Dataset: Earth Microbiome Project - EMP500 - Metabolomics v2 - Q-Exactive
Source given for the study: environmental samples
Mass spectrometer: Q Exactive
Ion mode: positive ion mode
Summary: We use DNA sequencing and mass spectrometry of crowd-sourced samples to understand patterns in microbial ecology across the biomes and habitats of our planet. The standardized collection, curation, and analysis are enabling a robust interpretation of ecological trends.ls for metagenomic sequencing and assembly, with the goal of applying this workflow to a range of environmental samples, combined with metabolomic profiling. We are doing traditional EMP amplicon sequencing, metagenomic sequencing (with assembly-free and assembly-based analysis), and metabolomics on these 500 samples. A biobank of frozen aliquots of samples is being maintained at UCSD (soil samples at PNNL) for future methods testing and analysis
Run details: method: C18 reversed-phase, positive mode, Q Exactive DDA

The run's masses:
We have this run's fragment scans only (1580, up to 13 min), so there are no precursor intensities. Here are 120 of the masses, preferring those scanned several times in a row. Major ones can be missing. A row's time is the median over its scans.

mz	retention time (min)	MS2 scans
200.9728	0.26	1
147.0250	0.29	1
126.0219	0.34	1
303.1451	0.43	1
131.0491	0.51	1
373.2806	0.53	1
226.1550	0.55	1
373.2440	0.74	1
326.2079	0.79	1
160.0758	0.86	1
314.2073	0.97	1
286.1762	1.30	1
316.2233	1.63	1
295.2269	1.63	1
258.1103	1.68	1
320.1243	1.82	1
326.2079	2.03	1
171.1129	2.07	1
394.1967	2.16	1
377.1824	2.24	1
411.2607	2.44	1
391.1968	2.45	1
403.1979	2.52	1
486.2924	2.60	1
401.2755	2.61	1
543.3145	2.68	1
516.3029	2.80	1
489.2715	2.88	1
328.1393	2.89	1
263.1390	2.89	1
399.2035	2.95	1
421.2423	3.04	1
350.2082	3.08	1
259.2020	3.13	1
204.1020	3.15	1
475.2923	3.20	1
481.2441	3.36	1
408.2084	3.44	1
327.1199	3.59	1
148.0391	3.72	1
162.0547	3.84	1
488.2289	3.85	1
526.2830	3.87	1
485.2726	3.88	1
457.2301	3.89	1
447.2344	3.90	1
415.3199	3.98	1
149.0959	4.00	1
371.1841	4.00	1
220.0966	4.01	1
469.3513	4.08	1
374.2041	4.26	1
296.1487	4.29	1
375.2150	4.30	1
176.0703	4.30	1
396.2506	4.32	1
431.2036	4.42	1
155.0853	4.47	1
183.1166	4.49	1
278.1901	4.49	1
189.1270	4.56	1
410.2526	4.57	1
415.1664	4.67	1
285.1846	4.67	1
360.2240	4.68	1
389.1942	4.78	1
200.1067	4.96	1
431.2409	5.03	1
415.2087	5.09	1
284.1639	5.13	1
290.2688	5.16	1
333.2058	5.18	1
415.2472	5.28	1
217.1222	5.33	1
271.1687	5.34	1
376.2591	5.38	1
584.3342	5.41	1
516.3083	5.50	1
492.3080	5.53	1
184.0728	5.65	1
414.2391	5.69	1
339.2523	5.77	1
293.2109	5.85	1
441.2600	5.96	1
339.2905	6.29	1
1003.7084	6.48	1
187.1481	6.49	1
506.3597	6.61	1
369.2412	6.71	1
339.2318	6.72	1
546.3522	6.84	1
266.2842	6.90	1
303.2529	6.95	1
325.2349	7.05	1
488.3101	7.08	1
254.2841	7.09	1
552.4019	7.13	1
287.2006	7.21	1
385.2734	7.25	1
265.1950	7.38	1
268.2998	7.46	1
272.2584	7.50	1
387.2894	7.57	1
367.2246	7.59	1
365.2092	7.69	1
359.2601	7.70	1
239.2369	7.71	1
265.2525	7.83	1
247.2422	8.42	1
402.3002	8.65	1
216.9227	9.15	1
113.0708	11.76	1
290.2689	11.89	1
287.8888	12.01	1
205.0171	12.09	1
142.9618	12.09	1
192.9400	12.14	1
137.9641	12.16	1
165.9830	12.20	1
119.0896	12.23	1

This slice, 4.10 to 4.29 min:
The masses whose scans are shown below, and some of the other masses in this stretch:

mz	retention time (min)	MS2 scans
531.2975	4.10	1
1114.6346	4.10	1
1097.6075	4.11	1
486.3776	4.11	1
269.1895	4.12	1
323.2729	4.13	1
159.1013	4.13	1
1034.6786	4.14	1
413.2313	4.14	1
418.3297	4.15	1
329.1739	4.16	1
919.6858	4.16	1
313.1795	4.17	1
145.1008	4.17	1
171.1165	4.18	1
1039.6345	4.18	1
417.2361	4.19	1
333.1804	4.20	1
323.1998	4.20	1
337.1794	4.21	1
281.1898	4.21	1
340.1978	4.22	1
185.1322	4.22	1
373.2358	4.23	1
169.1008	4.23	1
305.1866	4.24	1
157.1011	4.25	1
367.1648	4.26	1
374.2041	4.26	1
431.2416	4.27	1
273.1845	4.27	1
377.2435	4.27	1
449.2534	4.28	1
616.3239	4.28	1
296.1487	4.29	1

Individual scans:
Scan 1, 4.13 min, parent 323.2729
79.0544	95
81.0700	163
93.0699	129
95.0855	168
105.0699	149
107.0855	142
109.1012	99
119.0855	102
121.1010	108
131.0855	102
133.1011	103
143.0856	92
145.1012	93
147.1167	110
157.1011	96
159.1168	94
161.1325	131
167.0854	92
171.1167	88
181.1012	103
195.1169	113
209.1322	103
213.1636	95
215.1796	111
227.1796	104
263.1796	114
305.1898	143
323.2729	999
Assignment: Ion formula probably C24H35+. This spectrum alone may not be enough to confirm it. Confidence 0.53.
Peaks:
  323.2729 precursor
  227.1796 C17H23+ loss of C7H12
  215.1796 C16H23+
  213.1636 C16H21+
  209.1322 C16H17+
  195.1169 C15H15+
  181.1012 C14H13+
  171.1167 C13H15+
  167.0854 C13H11+
  161.1325 C12H17+
  159.1168 C12H15+
  157.1011 C12H13+
  147.1167 C11H15+
  145.1012 C11H13+
  143.0856 C11H11+
  133.1011 C10H13+
  131.0855 C10H11+
  121.1010 C9H13+
  119.0855 C9H11+
  109.1012 C8H13+
  107.0855 C8H11+
  105.0699 C8H9+
  95.0855 C7H11+
  93.0699 C7H9+
  81.0700 C6H9+
  79.0544 C6H7+

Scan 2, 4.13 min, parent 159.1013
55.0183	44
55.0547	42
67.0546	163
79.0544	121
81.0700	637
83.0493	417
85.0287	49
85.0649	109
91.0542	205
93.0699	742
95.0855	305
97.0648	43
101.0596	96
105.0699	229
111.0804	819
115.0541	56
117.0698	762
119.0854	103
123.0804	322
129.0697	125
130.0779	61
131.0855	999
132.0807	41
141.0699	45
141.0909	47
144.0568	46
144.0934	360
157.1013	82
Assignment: The ion is C8H15O3+. Confidence 0.92.
Structure candidates for C8H14O3 [M+H]+, most likely first:
  [3-(hydroxymethyl)-7-oxabicyclo[2.2.1]heptan-2-yl]methanol, OCC1C2CCC(O2)C1CO: 0.11
  other: 0.89
Peaks:
  141.0909 C8H13O2+ loss of H2O
  123.0804 C8H11O+ loss of 2 H2O
  111.0804 C7H11O+ loss of CH4O2
  105.0699 C8H9+ loss of 3 H2O
  101.0596 C5H9O2+ loss of C3H6O
  97.0648 C6H9O+ loss of C2H6O2
  95.0855 C7H11+ loss of CH2O2 + H2O
  93.0699 C7H9+
  91.0542 C7H7+
  85.0649 C5H9O+ loss of C3H6O2
  85.0287 C4H5O2+ loss of C4H10O
  83.0493 C5H7O+ loss of C3H8O2
  81.0700 C6H9+ loss of C2H6O3
  79.0544 C6H7+
  67.0546 C5H7+ loss of C3H8O3
  55.0547 C4H7+
  55.0183 C3H3O+

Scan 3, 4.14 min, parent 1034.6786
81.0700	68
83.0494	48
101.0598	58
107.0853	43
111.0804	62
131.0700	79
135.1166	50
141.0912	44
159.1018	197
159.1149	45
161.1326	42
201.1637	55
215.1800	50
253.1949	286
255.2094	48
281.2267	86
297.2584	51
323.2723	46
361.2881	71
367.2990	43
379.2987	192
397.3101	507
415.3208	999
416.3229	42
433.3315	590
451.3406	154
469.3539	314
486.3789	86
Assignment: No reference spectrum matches. No confident formula. By mass alone: 159.1018 C8H15O3+, 131.0700 C6H11O3+, 111.0804 C7H11O+, 101.0598 C5H9O2+, 81.0700 C6H9+.

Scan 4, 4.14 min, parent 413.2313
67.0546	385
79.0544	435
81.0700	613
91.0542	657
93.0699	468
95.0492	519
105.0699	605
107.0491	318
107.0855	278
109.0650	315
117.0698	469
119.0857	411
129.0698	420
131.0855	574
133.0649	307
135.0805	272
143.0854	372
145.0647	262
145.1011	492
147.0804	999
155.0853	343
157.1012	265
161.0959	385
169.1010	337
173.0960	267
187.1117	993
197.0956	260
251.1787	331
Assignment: Ion formula probably C25H33O5+. Confidence 0.84.
Peaks:
  251.1787 C19H23+
  197.0956 C14H13O+
  187.1117 C13H15O+
  173.0960 C12H13O+
  169.1010 C13H13+
  161.0959 C11H13O+
  157.1012 C12H13+
  155.0853 C12H11+
  147.0804 C10H11O+
  145.1011 C11H13+
  145.0647 C10H9O+
  143.0854 C11H11+
  135.0805 C9H11O+
  133.0649 C9H9O+
  131.0855 C10H11+
  129.0698 C10H9+
  119.0857 C9H11+
  117.0698 C9H9+
  109.0650 C7H9O+
  107.0855 C8H11+
  107.0491 C7H7O+
  105.0699 C8H9+
  95.0492 C6H7O+
  93.0699 C7H9+
  91.0542 C7H7+
  81.0700 C6H9+
  79.0544 C6H7+
  67.0546 C5H7+

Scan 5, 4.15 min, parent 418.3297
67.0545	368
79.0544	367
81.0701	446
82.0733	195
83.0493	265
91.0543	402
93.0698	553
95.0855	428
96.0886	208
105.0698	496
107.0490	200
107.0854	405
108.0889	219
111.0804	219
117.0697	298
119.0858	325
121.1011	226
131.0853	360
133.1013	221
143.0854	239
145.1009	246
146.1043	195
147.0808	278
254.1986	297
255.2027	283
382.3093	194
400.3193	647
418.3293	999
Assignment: The ion is C26H44NO3+. Confidence 0.99.
Structure candidates for C26H43NO3 [M+H]+, most likely first:
  1alpha,25-dihydroxy-23-azavitamin D3, C=C1C(=CC=C2CCCC3(C)C2CCC3C(C)CNCC(C)(C)O)CC(O)CC1O: 0.10
  other: 0.90
Peaks:
  418.3293 precursor
  382.3093 C26H40NO+ loss of 2 H2O
  147.0808 C10H11O+
  145.1009 C11H13+
  143.0854 C11H11+
  133.1013 C10H13+
  131.0853 C10H11+
  121.1011 C9H13+
  119.0858 C9H11+
  117.0697 C9H9+
  111.0804 C7H11O+
  107.0854 C8H11+
  107.0490 C7H7O+
  105.0698 C8H9+
  95.0855 C7H11+
  93.0698 C7H9+
  91.0543 C7H7+
  83.0493 C5H7O+
  81.0701 C6H9+
  79.0544 C6H7+
  67.0545 C5H7+

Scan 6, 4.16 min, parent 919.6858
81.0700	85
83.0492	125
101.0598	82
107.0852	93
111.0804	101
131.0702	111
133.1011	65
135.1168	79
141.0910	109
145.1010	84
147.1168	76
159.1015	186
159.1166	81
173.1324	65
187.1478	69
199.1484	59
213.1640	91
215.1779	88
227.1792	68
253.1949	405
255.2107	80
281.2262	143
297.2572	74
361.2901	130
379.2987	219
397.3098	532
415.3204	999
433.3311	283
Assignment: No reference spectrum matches. No confident formula. By mass alone: 173.1324 C13H17+, 159.1166 C12H15+, 159.1015 C8H15O3+, 147.1168 C11H15+, 145.1010 C11H13+, 141.0910 C8H13O2+, 135.1168 C10H15+, 133.1011 C10H13+, 131.0702 C6H11O3+, 111.0804 C7H11O+, 107.0852 C8H11+, 101.0598 C5H9O2+, 83.0492 C5H7O+, 81.0700 C6H9+.

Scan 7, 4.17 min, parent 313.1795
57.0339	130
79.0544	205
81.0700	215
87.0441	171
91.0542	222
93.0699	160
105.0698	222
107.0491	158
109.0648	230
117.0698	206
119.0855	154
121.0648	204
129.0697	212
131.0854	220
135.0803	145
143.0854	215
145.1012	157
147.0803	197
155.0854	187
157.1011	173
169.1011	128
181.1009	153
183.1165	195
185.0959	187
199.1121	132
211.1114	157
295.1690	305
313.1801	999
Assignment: The ion is C20H25O3+. Confidence 1.00.
Peaks:
  313.1801 precursor
  295.1690 C20H23O2+ loss of H2O
  211.1114 C15H15O+
  199.1121 C14H15O+
  185.0959 C13H13O+
  183.1165 C14H15+
  181.1009 C14H13+
  169.1011 C13H13+
  157.1011 C12H13+
  155.0854 C12H11+
  147.0803 C10H11O+
  145.1012 C11H13+
  143.0854 C11H11+
  135.0803 C9H11O+
  131.0854 C10H11+
  129.0697 C10H9+
  121.0648 C8H9O+
  119.0855 C9H11+
  117.0698 C9H9+
  109.0648 C7H9O+
  107.0491 C7H7O+
  105.0698 C8H9+
  93.0699 C7H9+
  91.0542 C7H7+
  87.0441 C4H7O2+
  81.0700 C6H9+
  79.0544 C6H7+
  57.0339 C3H5O+

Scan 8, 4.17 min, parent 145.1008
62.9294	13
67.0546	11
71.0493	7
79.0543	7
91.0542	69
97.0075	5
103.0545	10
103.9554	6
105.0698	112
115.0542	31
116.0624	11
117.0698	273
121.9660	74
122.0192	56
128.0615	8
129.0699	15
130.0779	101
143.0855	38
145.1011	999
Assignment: The ion is C11H13+. Confidence 1.00.
Peaks:
  145.1011 precursor
  130.0779 C10H10+•
  129.0699 C10H9+ loss of CH4
  117.0698 C9H9+ loss of C2H4
  115.0542 C9H7+ loss of C2H6
  105.0698 C8H9+ loss of C3H4
  91.0542 C7H7+ loss of C4H6

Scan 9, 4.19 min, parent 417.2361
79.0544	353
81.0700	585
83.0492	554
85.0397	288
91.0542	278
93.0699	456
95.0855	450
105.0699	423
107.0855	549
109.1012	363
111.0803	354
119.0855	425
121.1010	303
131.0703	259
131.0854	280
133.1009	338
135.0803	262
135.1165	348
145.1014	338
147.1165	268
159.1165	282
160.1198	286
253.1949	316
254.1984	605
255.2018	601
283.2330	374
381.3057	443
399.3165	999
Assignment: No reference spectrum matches. No confident formula. By mass alone: 159.1165 C12H15+, 147.1165 C11H15+, 145.1014 C11H13+, 135.1165 C10H15+, 135.0803 C9H11O+, 133.1009 C10H13+, 131.0854 C10H11+, 131.0703 C6H11O3+, 121.1010 C9H13+, 119.0855 C9H11+, 111.0803 C7H11O+, 109.1012 C8H13+, 107.0855 C8H11+, 105.0699 C8H9+, 95.0855 C7H11+, 93.0699 C7H9+, 91.0542 C7H7+, 85.0397 C3H5N2O+, 83.0492 C5H7O+, 81.0700 C6H9+, 79.0544 C6H7+. Often a marker: 91.0542 (benzyl or tropylium); isomers are possible.

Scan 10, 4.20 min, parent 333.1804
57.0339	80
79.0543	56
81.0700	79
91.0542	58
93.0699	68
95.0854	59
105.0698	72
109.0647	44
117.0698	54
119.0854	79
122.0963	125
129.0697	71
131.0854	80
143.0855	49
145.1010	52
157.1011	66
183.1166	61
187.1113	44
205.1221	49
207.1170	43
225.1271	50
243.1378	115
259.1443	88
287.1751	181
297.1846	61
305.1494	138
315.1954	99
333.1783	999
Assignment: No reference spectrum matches. Candidate ion formulas, none certain: C18H25N2O4+ 0.84. Top candidate: [M+H]+ of C18H24N2O4. If C18H25N2O4+: fragments: 305.1494 C16H21N2O4+, 287.1751 C17H23N2O2+, 259.1443 C15H19N2O2+, 243.1378 C16H19O2+, 225.1271 C16H17O+, 207.1170 C16H15+, 205.1221 C13H17O2+, 187.1113 C13H15O+, 183.1166 C14H15+, 157.1011 C12H13+, 145.1010 C11H13+, 143.0855 C11H11+, 131.0854 C10H11+, 129.0697 C10H9+, 122.0963 C8H12N+, 119.0854 C9H11+, 117.0698 C9H9+, 109.0647 C7H9O+, 105.0698 C8H9+, 95.0854 C7H11+, 93.0699 C7H9+, 91.0542 C7H7+, 81.0700 C6H9+, 79.0543 C6H7+, 57.0339 C3H5O+. Losses from the precursor: C2H4 to 305.1494, CH2O2 to 287.1751.

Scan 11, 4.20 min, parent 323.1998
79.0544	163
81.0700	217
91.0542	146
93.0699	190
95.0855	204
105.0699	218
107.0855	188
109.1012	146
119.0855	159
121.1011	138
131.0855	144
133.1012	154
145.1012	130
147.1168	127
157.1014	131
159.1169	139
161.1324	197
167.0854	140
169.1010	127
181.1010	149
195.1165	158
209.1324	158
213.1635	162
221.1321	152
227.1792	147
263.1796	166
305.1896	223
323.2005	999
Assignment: The ion is C22H27O2+. Confidence 0.99.
Peaks:
  323.2005 precursor
  305.1896 C22H25O+ loss of H2O
  263.1796 C20H23+ loss of C2H4O2
  227.1792 C17H23+ loss of C5H4O2
  221.1321 C17H17+
  213.1635 C16H21+
  209.1324 C16H17+
  195.1165 C15H15+
  181.1010 C14H13+
  169.1010 C13H13+
  167.0854 C13H11+
  161.1324 C12H17+
  159.1169 C12H15+
  157.1014 C12H13+
  147.1168 C11H15+
  145.1012 C11H13+
  133.1012 C10H13+
  131.0855 C10H11+
  121.1011 C9H13+
  119.0855 C9H11+
  109.1012 C8H13+
  107.0855 C8H11+
  105.0699 C8H9+
  95.0855 C7H11+
  93.0699 C7H9+
  91.0542 C7H7+
  81.0700 C6H9+
  79.0544 C6H7+

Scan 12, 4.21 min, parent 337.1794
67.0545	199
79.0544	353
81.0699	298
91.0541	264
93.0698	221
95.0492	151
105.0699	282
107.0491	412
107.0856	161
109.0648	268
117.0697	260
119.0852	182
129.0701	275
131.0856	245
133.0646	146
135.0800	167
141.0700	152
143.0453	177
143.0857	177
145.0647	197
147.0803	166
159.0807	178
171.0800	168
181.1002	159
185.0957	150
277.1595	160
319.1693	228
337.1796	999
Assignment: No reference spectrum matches. Candidate ion formulas, none certain: C14H29N2O5S+ 0.21. Losses from the precursor: H2O to 319.1693. By mass alone: 143.0857 C11H11+, 141.0700 C11H9+, 135.0800 C9H11O+, 131.0856 C10H11+, 129.0701 C10H9+, 119.0852 C9H11+, 117.0697 C9H9+, 109.0648 C7H9O+, 107.0856 C8H11+, 107.0491 C7H7O+, 105.0699 C8H9+, 95.0492 C6H7O+, 93.0698 C7H9+, 91.0541 C7H7+, 81.0699 C6H9+, 79.0544 C6H7+, 67.0545 C5H7+. Often a marker: 91.0541 (benzyl or tropylium); isomers are possible.

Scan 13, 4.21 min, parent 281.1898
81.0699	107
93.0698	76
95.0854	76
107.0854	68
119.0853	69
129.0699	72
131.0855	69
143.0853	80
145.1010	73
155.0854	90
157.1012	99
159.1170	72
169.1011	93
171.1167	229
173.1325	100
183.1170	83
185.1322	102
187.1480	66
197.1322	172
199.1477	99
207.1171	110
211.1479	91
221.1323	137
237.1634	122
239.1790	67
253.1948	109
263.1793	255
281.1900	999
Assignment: The ion is C20H25O+. Confidence 0.99.
Peaks:
  281.1900 precursor
  263.1793 C20H23+ loss of H2O
  253.1948 C19H25+ loss of CO
  239.1790 C18H23+ loss of C2H2O
  237.1634 C18H21+ loss of C2H4O
  221.1323 C17H17+ loss of C3H8O
  211.1479 C16H19+ loss of C4H6O
  207.1171 C16H15+ loss of C4H10O
  199.1477 C15H19+ loss of C5H6O
  197.1322 C15H17+ loss of C5H8O
  187.1480 C14H19+ loss of C6H6O
  185.1322 C14H17+ loss of C6H8O
  183.1170 C14H15+ loss of C6H10O
  173.1325 C13H17+
  171.1167 C13H15+
  169.1011 C13H13+
  159.1170 C12H15+
  157.1012 C12H13+
  155.0854 C12H11+
  145.1010 C11H13+
  143.0853 C11H11+
  131.0855 C10H11+
  129.0699 C10H9+
  119.0853 C9H11+
  107.0854 C8H11+
  95.0854 C7H11+
  93.0698 C7H9+
  81.0699 C6H9+

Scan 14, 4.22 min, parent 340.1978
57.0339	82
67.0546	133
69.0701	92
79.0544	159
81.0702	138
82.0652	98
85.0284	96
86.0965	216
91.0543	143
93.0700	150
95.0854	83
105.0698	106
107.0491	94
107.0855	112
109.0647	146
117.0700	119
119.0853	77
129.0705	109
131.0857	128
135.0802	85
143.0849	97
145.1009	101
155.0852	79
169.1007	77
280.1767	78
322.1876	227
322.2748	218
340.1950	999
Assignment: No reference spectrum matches. No confident formula. Losses from the precursor: H2O to 322.1876, C2H4O2 to 280.1767. By mass alone: 169.1007 C13H13+, 155.0852 C12H11+, 145.1009 C11H13+, 143.0849 C11H11+, 135.0802 C9H11O+, 131.0857 C10H11+, 119.0853 C9H11+, 117.0700 C9H9+, 109.0647 C7H9O+, 107.0855 C8H11+, 107.0491 C7H7O+, 105.0698 C8H9+, 95.0854 C7H11+, 93.0700 C7H9+, 91.0543 C7H7+, 86.0965 C5H12N+, 85.0284 C4H5O2+, 82.0652 C5H8N+, 81.0702 C6H9+, 79.0544 C6H7+, 69.0701 C5H9+, 67.0546 C5H7+, 57.0339 C3H5O+. Often a marker: 91.0543 (benzyl or tropylium), 86.0965 (leucine or isoleucine immonium); isomers are possible.

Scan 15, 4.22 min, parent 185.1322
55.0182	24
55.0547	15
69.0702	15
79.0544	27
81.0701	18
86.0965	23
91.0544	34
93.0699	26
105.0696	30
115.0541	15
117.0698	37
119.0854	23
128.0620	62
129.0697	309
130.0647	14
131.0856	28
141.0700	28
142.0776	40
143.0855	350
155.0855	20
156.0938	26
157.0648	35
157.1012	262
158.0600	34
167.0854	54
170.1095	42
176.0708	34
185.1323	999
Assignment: The ion is C14H17+. Confidence 1.00.
Peaks:
  185.1323 precursor
  170.1095 C13H14+•
  157.1012 C12H13+ loss of C2H4
  155.0855 C12H11+ loss of C2H6
  143.0855 C11H11+ loss of C3H6
  142.0776 C11H10+•
  141.0700 C11H9+ loss of C3H8
  131.0856 C10H11+ loss of C4H6
  129.0697 C10H9+ loss of C4H8
  128.0620 C10H8+•
  119.0854 C9H11+ loss of C5H6
  117.0698 C9H9+ loss of C5H8
  115.0541 C9H7+ loss of C5H10
  105.0696 C8H9+ loss of C6H8
  93.0699 C7H9+ loss of C7H8
  91.0544 C7H7+ loss of C7H10
  81.0701 C6H9+
  79.0544 C6H7+
  69.0702 C5H9+
  55.0547 C4H7+

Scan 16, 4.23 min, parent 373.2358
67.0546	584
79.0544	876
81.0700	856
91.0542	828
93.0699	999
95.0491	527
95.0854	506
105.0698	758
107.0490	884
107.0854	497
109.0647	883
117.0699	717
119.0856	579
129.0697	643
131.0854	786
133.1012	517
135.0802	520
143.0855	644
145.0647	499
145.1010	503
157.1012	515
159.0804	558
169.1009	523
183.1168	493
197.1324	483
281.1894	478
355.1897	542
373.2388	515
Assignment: C23H33O4+; most likely C23H32O4 as [M+H]+. No structure assigned. Confidence 0.77.
Structure candidates for C23H32O4 [M+H]+, most likely first:
  Prorenoate, CC12CCC(=O)C=C1C1CC1C1C2CCC2(C)C1CCC2(O)CCC(=O)O: 0.08
  CCC=CCC(O)C=CC=CCC=CC=CC(C=O)CC=CCCOC=O: 0.06
  other: 0.86
Peaks:
  373.2388 precursor
  281.1894 C20H25O+ loss of C3H8O3
  197.1324 C15H17+
  183.1168 C14H15+
  169.1009 C13H13+
  159.0804 C11H11O+
  157.1012 C12H13+
  145.1010 C11H13+
  145.0647 C10H9O+
  143.0855 C11H11+
  135.0802 C9H11O+
  133.1012 C10H13+
  131.0854 C10H11+
  129.0697 C10H9+
  119.0856 C9H11+
  117.0699 C9H9+
  109.0647 C7H9O+
  107.0854 C8H11+
  107.0490 C7H7O+
  105.0698 C8H9+
  95.0854 C7H11+
  95.0491 C6H7O+
  93.0699 C7H9+
  91.0542 C7H7+
  81.0700 C6H9+
  79.0544 C6H7+
  67.0546 C5H7+

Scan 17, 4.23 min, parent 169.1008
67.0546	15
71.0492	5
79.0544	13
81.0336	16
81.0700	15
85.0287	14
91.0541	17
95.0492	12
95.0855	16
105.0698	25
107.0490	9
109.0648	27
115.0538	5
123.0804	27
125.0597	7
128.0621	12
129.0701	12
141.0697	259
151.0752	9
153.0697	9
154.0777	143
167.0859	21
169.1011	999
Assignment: The ion is C13H13+. Confidence 1.00.
Peaks:
  169.1011 precursor
  154.0777 C12H10+•
  141.0697 C11H9+ loss of C2H4
  129.0701 C10H9+ loss of C3H4
  105.0698 C8H9+ loss of C5H4
  91.0541 C7H7+ loss of C6H6
  81.0700 C6H9+ loss of C7H4
  79.0544 C6H7+ loss of C7H6
  67.0546 C5H7+

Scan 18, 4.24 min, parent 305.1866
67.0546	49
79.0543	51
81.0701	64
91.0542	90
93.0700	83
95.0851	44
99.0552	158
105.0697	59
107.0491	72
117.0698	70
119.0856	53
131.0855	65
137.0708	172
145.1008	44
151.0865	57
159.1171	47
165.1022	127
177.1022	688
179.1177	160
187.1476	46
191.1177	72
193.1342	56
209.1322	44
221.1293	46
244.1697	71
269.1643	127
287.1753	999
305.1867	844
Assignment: Ion formula probably C17H25N2O3+. Confidence 0.55.
Peaks:
  305.1867 precursor
  287.1753 C17H23N2O2+ loss of H2O
  269.1643 C17H21N2O+ loss of 2 H2O
  244.1697 C16H22NO+ loss of CH3NO2
  221.1293 C12H17N2O2+ loss of C5H8O
  209.1322 C16H17+
  193.1342 C11H17N2O+
  191.1177 C11H15N2O+
  187.1476 C14H19+
  179.1177 C10H15N2O+
  177.1022 C10H13N2O+
  165.1022 C9H13N2O+
  159.1171 C12H15+
  151.0865 C8H11N2O+
  145.1008 C11H13+
  137.0708 C7H9N2O+
  131.0855 C10H11+
  119.0856 C9H11+
  117.0698 C9H9+
  107.0491 C7H7O+
  105.0697 C8H9+
  99.0552 C4H7N2O+
  95.0851 C7H11+
  93.0700 C7H9+
  91.0542 C7H7+
  81.0701 C6H9+
  79.0543 C6H7+
  67.0546 C5H7+

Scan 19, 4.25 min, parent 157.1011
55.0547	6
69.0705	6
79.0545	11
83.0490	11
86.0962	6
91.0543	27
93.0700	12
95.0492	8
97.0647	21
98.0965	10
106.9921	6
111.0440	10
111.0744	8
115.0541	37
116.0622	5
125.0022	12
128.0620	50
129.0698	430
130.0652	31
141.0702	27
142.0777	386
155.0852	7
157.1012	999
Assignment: The ion is C12H13+. Confidence 1.00.
Peaks:
  157.1012 precursor
  142.0777 C11H10+•
  141.0702 C11H9+ loss of CH4
  129.0698 C10H9+ loss of C2H4
  128.0620 C10H8+•
  115.0541 C9H7+ loss of C3H6
  91.0543 C7H7+ loss of C5H6

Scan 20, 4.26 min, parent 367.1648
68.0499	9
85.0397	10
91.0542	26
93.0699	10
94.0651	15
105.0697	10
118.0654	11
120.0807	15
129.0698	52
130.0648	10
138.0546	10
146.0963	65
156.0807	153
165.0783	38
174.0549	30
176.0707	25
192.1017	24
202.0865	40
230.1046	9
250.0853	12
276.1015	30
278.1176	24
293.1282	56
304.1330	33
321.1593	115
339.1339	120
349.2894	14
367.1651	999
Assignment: C21H23N2O4+; most likely C21H22N2O4 as [M+H]+. No structure assigned. Confidence 0.95.
Peaks:
  367.1651 precursor
  339.1339 C19H19N2O4+ loss of C2H4
  321.1593 C20H21N2O2+ loss of CH2O2
  304.1330 C20H18NO2+ loss of CH5NO2
  293.1282 C18H17N2O2+ loss of C3H6O2
  278.1176 C18H16NO2+ loss of C3H7NO2
  276.1015 C18H14NO2+ loss of C3H9NO2
  250.0853 C16H12NO2+
  202.0865 C12H12NO2+
  192.1017 C11H14NO2+
  176.0707 C10H10NO2+
  174.0549 C10H8NO2+
  165.0783 C9H11NO2+•
  156.0807 C11H10N+
  146.0963 C10H12N+
  138.0546 C7H8NO2+
  130.0648 C9H8N+
  129.0698 C10H9+
  120.0807 C8H10N+
  118.0654 C8H8N+
  105.0697 C8H9+
  94.0651 C6H8N+
  93.0699 C7H9+
  91.0542 C7H7+
  85.0397 C3H5N2O+
  68.0499 C4H6N+

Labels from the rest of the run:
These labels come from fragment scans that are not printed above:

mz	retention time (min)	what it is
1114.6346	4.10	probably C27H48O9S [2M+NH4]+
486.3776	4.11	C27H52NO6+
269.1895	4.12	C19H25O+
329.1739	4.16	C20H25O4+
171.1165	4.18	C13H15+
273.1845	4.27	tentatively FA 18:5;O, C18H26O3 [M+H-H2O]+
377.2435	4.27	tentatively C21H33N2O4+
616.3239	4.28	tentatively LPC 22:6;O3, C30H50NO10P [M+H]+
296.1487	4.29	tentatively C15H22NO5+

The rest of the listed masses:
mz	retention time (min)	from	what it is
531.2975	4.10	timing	probably [M+H-H2O]+ of the molecule that gives 1114.6346 (C27H48O9S)
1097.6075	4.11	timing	probably [2M+H]+ of the molecule that gives 1114.6346 (C27H48O9S)
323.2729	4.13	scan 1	tentatively C24H35+
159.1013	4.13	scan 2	C8H15O3+
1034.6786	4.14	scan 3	unassigned
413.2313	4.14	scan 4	tentatively C25H33O5+
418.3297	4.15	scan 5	C26H44NO3+
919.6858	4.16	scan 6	unassigned
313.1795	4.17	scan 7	C20H25O3+
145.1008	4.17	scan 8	C11H13+
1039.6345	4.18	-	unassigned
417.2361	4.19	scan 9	unassigned
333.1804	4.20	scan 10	unassigned
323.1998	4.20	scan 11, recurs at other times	C22H27O2+ (perhaps background, or a peak's tail)
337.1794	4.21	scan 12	unassigned
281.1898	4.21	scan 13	C20H25O+
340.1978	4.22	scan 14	unassigned
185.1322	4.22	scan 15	C14H17+
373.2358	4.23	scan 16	probably C23H32O4 [M+H]+
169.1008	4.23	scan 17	C13H13+
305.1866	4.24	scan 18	tentatively C17H25N2O3+
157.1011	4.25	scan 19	C12H13+
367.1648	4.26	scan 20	probably C21H22N2O4 [M+H]+
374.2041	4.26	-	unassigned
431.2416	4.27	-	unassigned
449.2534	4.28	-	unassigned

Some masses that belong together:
- At 4.10 min, 3 masses probably come from one molecule, C27H48O9S: 1114.6346 [2M+NH4]+, 531.2975 [M+H-H2O]+ and 1097.6075 [2M+H]+.